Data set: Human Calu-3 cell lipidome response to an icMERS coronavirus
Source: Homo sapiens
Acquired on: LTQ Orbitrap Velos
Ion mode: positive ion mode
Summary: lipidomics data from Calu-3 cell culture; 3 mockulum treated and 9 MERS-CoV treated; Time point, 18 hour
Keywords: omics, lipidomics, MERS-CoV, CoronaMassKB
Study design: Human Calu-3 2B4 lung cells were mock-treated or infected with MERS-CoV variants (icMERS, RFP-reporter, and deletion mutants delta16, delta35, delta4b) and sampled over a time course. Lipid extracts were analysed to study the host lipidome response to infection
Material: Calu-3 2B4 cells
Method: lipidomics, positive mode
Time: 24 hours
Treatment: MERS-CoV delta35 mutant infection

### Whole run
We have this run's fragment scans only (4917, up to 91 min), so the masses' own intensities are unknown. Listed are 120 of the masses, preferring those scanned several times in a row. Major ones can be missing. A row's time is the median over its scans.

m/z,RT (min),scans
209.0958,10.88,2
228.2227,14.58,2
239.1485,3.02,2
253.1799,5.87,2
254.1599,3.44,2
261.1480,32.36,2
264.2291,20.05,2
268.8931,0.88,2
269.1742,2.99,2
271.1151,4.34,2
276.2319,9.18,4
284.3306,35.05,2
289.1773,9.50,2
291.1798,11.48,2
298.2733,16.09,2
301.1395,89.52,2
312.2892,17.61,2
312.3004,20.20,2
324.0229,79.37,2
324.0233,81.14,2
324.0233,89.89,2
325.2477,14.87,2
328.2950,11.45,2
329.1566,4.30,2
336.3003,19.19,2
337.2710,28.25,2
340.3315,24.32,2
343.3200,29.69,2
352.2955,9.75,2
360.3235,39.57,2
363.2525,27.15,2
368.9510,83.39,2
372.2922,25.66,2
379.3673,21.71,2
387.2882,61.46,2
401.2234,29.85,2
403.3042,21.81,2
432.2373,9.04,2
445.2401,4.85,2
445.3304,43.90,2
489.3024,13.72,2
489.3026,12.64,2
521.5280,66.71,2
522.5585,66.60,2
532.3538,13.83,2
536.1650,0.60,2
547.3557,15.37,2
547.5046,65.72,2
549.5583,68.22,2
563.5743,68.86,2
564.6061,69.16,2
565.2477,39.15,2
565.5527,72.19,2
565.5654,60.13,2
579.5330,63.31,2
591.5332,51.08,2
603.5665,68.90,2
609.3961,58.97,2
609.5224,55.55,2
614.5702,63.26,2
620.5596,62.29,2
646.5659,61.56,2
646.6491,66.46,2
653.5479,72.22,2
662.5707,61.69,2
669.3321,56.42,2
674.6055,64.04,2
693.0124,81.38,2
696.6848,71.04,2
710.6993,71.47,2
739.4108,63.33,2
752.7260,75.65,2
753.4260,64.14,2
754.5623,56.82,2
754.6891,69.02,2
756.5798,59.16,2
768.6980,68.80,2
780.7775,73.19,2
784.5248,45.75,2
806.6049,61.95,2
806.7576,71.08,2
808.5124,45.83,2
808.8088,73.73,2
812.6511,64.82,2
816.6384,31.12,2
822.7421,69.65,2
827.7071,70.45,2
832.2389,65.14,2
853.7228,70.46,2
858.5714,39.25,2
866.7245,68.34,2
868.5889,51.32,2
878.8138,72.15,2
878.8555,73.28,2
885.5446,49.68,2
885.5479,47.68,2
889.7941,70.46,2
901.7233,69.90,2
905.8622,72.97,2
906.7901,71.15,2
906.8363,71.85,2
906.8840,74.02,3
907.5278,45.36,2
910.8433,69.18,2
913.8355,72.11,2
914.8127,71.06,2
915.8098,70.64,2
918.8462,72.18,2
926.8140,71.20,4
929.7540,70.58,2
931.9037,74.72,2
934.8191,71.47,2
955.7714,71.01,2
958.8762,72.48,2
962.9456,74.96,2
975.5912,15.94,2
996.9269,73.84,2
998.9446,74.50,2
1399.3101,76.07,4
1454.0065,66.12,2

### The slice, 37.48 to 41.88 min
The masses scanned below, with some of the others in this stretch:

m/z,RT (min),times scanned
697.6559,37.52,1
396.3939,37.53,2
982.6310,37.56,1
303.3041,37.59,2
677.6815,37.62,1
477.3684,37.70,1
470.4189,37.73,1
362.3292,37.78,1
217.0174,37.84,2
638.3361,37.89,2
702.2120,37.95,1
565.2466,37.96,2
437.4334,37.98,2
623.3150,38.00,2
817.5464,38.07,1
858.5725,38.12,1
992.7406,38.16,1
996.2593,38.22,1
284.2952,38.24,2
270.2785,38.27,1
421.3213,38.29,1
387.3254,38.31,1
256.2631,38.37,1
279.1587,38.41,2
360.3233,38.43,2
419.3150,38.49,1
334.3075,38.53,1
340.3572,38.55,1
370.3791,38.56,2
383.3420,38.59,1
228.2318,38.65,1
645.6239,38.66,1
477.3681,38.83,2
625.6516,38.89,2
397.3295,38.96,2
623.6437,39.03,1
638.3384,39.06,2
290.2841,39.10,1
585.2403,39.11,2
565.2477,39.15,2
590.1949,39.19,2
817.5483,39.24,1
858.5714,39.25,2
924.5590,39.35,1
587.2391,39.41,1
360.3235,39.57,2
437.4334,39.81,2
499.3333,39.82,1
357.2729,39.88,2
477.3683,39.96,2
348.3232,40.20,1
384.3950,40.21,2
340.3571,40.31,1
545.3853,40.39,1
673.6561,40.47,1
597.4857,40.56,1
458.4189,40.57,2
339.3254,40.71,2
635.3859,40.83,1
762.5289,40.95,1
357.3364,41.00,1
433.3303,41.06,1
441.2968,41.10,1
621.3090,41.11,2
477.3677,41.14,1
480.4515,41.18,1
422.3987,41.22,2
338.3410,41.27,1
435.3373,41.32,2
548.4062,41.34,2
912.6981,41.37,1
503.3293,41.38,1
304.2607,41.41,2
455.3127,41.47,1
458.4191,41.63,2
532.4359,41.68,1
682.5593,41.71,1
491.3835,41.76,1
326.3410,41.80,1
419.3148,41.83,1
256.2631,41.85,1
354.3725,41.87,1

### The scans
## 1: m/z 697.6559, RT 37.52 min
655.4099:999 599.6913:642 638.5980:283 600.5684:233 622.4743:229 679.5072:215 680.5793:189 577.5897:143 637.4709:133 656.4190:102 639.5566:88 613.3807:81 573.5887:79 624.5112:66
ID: Ion formula C44H86N2NaO2+; adduct and structure open. Another ion of the same compound would help confirm this. Much of the strong signal is not assigned to this ion.

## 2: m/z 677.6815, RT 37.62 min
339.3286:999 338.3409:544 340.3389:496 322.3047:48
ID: Ion formula probably C44H87N2O2+. What was isolated is the M+2 isotope of that ion.

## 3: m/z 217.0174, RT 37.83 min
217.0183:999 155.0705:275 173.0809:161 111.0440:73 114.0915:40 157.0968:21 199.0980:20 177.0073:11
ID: Small ions: 111.0440 C6H7O2+. No formula scored well. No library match.

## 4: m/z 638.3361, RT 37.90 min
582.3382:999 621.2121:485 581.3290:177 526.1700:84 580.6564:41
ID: Ion formula probably C33H54NO7P2+. Another ion of the same compound would help confirm this. Much of the strong signal is not assigned to this ion.

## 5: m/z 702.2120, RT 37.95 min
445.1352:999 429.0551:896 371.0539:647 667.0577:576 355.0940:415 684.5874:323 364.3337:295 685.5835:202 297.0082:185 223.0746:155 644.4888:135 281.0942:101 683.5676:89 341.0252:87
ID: Tentative formulas, best first: C32H36N3O15+ 0.09. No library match.

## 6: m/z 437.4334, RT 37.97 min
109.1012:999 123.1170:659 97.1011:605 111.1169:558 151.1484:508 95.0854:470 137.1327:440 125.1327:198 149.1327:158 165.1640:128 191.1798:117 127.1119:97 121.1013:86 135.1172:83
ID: Ion C29H57O2+, likely [M+H]+ of C29H56O2; structure open. (p = 0.86).
Peaks: 95.0854 = C7H11+ | 97.1011 = C7H13+ | 109.1012 = C8H13+ | 111.1169 = C8H15+ | 121.1013 = C9H13+ | 123.1170 = C9H15+ | 125.1327 = C9H17+ | 127.1119 = C8H15O+ | 135.1172 = C10H15+ | 137.1327 = C10H17+ | 149.1327 = C11H17+ | 151.1484 = C11H19+ | 165.1640 = C12H21+ | 191.1798 = C14H23+

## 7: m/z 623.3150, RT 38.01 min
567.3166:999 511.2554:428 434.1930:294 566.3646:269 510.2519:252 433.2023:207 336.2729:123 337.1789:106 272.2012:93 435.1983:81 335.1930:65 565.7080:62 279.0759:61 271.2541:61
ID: Ion formula probably C33H51O7P2+. What was isolated is the M+2 isotope of that ion.

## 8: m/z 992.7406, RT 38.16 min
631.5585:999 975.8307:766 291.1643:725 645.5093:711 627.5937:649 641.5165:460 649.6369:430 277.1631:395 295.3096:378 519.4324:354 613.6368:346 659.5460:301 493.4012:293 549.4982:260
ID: Ion formula probably C57H102NO12+. This scan alone may not settle the call.

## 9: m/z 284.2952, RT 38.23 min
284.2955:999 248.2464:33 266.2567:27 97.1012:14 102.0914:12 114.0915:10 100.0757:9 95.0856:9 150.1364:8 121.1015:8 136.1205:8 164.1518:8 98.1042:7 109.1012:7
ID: Ion formula probably C18H38NO+.

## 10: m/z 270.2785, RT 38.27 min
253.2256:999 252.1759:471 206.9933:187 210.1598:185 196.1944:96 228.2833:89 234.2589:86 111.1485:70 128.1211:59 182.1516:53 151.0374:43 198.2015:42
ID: Ion formula probably C17H36NO+. Much of the strong signal is not assigned to this ion.

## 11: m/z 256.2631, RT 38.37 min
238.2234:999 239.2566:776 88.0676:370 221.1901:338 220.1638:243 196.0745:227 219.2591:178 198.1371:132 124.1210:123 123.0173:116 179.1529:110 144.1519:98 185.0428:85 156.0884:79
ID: Ion formula probably C16H34NO+. This scan alone may not settle the call. Much of the strong signal is not assigned to this ion.

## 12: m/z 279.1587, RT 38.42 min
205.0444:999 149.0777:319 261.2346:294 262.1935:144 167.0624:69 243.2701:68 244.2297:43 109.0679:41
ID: Ion formula C16H23O4+; adduct and structure open. This scan alone may not settle the call. Much of the strong signal is not assigned to this ion.

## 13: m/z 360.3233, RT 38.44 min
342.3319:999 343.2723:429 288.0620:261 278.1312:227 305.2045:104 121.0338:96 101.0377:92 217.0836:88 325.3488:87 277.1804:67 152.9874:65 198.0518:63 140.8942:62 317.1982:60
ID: Ion formula probably C22H43NNaO+. Another ion of the same compound would help confirm this. Much of the strong signal is not assigned to this ion.

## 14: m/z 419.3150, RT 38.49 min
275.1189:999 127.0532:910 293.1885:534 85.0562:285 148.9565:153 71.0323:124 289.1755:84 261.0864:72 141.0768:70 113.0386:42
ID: Ion formula probably C26H43O4+. This scan alone may not settle the call. Much of the strong signal is not assigned to this ion.

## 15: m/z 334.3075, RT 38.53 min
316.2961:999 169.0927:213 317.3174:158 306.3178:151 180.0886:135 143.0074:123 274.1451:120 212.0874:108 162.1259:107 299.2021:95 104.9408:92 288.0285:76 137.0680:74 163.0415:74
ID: Ion formula probably C20H41NNaO+. Another ion of the same compound would help confirm this.

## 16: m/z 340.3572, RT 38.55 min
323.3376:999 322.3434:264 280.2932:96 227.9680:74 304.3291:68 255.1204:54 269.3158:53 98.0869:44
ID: Ion formula probably C22H46NO+. Much of the strong signal is not assigned to this ion.

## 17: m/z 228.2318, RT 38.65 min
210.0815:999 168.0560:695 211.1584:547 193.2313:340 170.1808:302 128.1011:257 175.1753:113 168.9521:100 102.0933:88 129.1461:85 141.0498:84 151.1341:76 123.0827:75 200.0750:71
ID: No formula scored well. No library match.

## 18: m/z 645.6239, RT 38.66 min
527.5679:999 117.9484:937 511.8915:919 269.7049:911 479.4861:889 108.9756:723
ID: Likely inorganic or metal-containing ion. (p = 0.65)

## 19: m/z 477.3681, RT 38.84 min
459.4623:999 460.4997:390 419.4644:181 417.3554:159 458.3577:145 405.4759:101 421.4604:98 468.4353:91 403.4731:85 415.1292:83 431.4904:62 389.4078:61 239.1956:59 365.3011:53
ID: Ion formula probably C28H49N2O4+. This scan alone may not settle the call. Much of the strong signal is not assigned to this ion.

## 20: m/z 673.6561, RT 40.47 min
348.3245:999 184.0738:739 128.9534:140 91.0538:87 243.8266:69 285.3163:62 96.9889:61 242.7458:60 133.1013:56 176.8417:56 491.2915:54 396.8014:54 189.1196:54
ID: Small ions: 133.1013 C10H13+, 91.0538 C7H7+. No formula scored well. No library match.

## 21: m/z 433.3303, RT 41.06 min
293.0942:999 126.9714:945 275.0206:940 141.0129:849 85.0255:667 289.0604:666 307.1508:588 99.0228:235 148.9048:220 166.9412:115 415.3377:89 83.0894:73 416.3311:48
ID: Ion formula probably C27H45O4+. This scan alone may not settle the call. Much of the strong signal is not assigned to this ion.

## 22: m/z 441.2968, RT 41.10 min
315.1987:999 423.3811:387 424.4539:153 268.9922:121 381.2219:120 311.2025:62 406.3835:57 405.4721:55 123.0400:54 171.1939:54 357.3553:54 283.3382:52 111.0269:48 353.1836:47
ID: Ion formula probably C26H42NaO4+.

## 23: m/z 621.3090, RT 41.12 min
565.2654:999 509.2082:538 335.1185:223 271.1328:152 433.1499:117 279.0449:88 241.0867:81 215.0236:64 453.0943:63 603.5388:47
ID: Ion formula C33H51O7P2+; adduct and structure open. This scan alone may not settle the call.

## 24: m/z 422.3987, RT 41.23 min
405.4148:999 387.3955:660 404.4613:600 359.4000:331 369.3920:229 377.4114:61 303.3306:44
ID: Ion formula probably C27H52NO2+. This scan alone may not settle the call. Much of the strong signal is not assigned to this ion.

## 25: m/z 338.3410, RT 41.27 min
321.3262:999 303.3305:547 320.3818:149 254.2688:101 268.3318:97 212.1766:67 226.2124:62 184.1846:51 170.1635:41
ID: Ion formula probably C22H44NO+. This scan alone may not settle the call. Much of the strong signal is not assigned to this ion.

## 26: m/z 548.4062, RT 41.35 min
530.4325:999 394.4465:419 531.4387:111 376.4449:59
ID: Ion formula probably C29H59NO6P+. This scan alone may not settle the call. Much of the strong signal is not assigned to this ion.

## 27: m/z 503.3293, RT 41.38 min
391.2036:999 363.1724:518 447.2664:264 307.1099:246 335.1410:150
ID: Tentatively bis(2,4-ditert-butylphenyl) ethyl phosphate, CCOP(=O)(Oc1ccc(C(C)(C)C)cc1C(C)(C)C)Oc1ccc(C(C)(C)C)cc1C(C)(C)C (C30H47O4P, [M+H]+). (p = 0.66). Class: Organic phosphoric acids and derivatives.
Ranked candidates for C30H47O4P [M+H]+: bis(2,4-ditert-butylphenyl) ethyl phosphate, CCOP(=O)(Oc1ccc(C(C)(C)C)cc1C(C)(C)C)Oc1ccc(C(C)(C)C)cc1C(C)(C)C (0.66) | none of these (0.34)
Peaks: 307.1099 = C16H20O4P+ (loss of C14H28) | 335.1410 = C18H24O4P+ (loss of C12H24) | 363.1724 = C20H28O4P+ (loss of C10H20) | 391.2036 = C22H32O4P+ (loss of C8H16) | 447.2664 = C26H40O4P+ (loss of C4H8)

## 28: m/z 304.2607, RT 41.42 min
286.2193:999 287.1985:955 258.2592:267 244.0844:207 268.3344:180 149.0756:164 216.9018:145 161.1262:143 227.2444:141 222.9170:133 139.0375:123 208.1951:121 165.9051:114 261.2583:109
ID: Ion formula C18H35NNaO+; adduct and structure open. Another ion of the same compound would help confirm this. Much of the strong signal is not assigned to this ion.

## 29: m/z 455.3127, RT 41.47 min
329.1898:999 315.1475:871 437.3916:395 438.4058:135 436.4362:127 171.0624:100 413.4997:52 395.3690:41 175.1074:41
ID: Ion formula probably C27H44NaO4+. This scan alone may not settle the call.

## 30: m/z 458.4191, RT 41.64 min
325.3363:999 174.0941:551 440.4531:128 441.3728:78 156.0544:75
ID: Ion formula C27H56NO4+; adduct and structure open. This scan alone may not settle the call.

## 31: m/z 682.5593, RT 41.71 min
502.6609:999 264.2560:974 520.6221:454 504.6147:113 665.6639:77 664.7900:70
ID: Ion formula C40H76NO7+; adduct and structure open. This scan alone may not settle the call. Much of the strong signal is not assigned to this ion.

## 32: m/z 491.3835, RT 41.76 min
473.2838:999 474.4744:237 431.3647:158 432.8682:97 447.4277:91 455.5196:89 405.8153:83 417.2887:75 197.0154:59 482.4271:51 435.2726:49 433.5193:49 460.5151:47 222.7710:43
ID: Ion formula probably C29H51N2O4+. This scan alone may not settle the call. Much of the strong signal is not assigned to this ion.

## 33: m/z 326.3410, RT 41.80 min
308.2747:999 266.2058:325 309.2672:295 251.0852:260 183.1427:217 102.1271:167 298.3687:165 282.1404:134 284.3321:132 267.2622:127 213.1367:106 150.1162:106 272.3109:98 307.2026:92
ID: Ion formula probably C21H44NO+. Much of the strong signal is not assigned to this ion.

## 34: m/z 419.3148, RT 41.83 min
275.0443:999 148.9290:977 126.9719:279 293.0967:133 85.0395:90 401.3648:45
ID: Ion formula C26H43O4+; adduct and structure open. This scan alone may not settle the call. Much of the strong signal is not assigned to this ion.

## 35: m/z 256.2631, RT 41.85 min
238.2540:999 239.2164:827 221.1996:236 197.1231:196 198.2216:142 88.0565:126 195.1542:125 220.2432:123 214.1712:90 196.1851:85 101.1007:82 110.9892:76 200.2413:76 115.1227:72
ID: Ion formula C16H34NO+; adduct and structure open. Much of the strong signal is not assigned to this ion.

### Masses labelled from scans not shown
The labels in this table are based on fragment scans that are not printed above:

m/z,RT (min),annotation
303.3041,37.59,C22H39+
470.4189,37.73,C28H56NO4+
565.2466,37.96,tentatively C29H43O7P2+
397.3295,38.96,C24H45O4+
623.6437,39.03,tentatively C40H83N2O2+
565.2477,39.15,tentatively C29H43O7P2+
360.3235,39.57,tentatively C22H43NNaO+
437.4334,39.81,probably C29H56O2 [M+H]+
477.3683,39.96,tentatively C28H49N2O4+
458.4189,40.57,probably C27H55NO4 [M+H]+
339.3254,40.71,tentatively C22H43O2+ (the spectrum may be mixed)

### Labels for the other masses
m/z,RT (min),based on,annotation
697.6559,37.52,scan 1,probably C44H86N2NaO2+ (the spectrum may be mixed)
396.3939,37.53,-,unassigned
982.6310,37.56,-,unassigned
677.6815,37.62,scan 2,perhaps an isotope peak of C44H87N2O2+
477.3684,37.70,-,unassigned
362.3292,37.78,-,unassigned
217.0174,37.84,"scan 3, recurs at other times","unassigned (perhaps background, or a peak's tail)"
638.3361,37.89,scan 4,tentatively C33H54NO7P2+ (the spectrum may be mixed)
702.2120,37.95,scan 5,unassigned
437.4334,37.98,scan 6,probably C29H56O2 [M+H]+
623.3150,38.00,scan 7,perhaps an isotope peak of C33H51O7P2+
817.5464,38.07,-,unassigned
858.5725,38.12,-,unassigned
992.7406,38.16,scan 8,tentatively C57H102NO12+
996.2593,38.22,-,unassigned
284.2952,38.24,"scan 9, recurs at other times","tentatively C18H38NO+ (perhaps background, or a peak's tail)"
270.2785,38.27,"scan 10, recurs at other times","tentatively C17H36NO+ (the spectrum may be mixed) (perhaps background, or a peak's tail)"
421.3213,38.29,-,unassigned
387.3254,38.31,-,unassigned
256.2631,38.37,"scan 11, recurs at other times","tentatively C16H34NO+ (the spectrum may be mixed) (perhaps background, or a peak's tail)"
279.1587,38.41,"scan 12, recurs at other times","probably C16H23O4+ (the spectrum may be mixed) (perhaps background, or a peak's tail)"
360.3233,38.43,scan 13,tentatively C22H43NNaO+ (the spectrum may be mixed)
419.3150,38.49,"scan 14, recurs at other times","tentatively C26H43O4+ (the spectrum may be mixed) (perhaps background, or a peak's tail)"
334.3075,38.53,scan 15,tentatively C20H41NNaO+
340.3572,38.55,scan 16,tentatively C22H46NO+ (the spectrum may be mixed)
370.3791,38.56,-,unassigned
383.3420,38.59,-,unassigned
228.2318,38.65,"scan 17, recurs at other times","unassigned (perhaps background, or a peak's tail)"
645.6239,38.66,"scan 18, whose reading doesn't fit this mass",unassigned
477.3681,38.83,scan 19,tentatively C28H49N2O4+ (the spectrum may be mixed)
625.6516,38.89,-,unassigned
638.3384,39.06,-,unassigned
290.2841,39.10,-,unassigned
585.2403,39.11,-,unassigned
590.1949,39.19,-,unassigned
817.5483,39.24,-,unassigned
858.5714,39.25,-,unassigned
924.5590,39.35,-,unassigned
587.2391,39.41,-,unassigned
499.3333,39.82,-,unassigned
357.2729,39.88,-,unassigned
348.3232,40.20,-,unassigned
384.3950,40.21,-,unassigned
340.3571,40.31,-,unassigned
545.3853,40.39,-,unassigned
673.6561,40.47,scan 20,unassigned
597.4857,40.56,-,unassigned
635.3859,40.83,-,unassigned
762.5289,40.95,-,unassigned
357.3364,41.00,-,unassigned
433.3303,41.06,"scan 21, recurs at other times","tentatively C27H45O4+ (the spectrum may be mixed) (perhaps background, or a peak's tail)"
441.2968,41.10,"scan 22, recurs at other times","tentatively C26H42NaO4+ (perhaps background, or a peak's tail)"
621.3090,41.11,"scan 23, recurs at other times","probably C33H51O7P2+ (perhaps background, or a peak's tail)"
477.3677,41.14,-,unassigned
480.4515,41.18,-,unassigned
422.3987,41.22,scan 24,tentatively C27H52NO2+ (the spectrum may be mixed)
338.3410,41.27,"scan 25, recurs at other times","tentatively C22H44NO+ (the spectrum may be mixed) (perhaps background, or a peak's tail)"
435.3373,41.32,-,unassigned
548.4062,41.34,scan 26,tentatively C29H59NO6P+ (the spectrum may be mixed)
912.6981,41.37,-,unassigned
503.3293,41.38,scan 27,"tentatively bis(2,4-ditert-butylphenyl) ethyl phosphate, C30H47O4P [M+H]+, usually a lab contaminant"
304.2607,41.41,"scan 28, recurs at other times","probably C18H35NNaO+ (the spectrum may be mixed) (perhaps background, or a peak's tail)"
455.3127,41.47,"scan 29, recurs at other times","tentatively C27H44NaO4+ (perhaps background, or a peak's tail)"
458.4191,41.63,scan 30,probably C27H56NO4+
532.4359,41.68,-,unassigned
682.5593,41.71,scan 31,probably C40H76NO7+ (the spectrum may be mixed)
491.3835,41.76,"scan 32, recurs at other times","tentatively C29H51N2O4+ (the spectrum may be mixed) (perhaps background, or a peak's tail)"
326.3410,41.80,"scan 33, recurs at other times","tentatively C21H44NO+ (the spectrum may be mixed) (perhaps background, or a peak's tail)"
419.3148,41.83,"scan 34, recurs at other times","probably C26H43O4+ (the spectrum may be mixed) (perhaps background, or a peak's tail)"
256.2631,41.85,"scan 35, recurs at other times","probably C16H34NO+ (the spectrum may be mixed) (perhaps background, or a peak's tail)"
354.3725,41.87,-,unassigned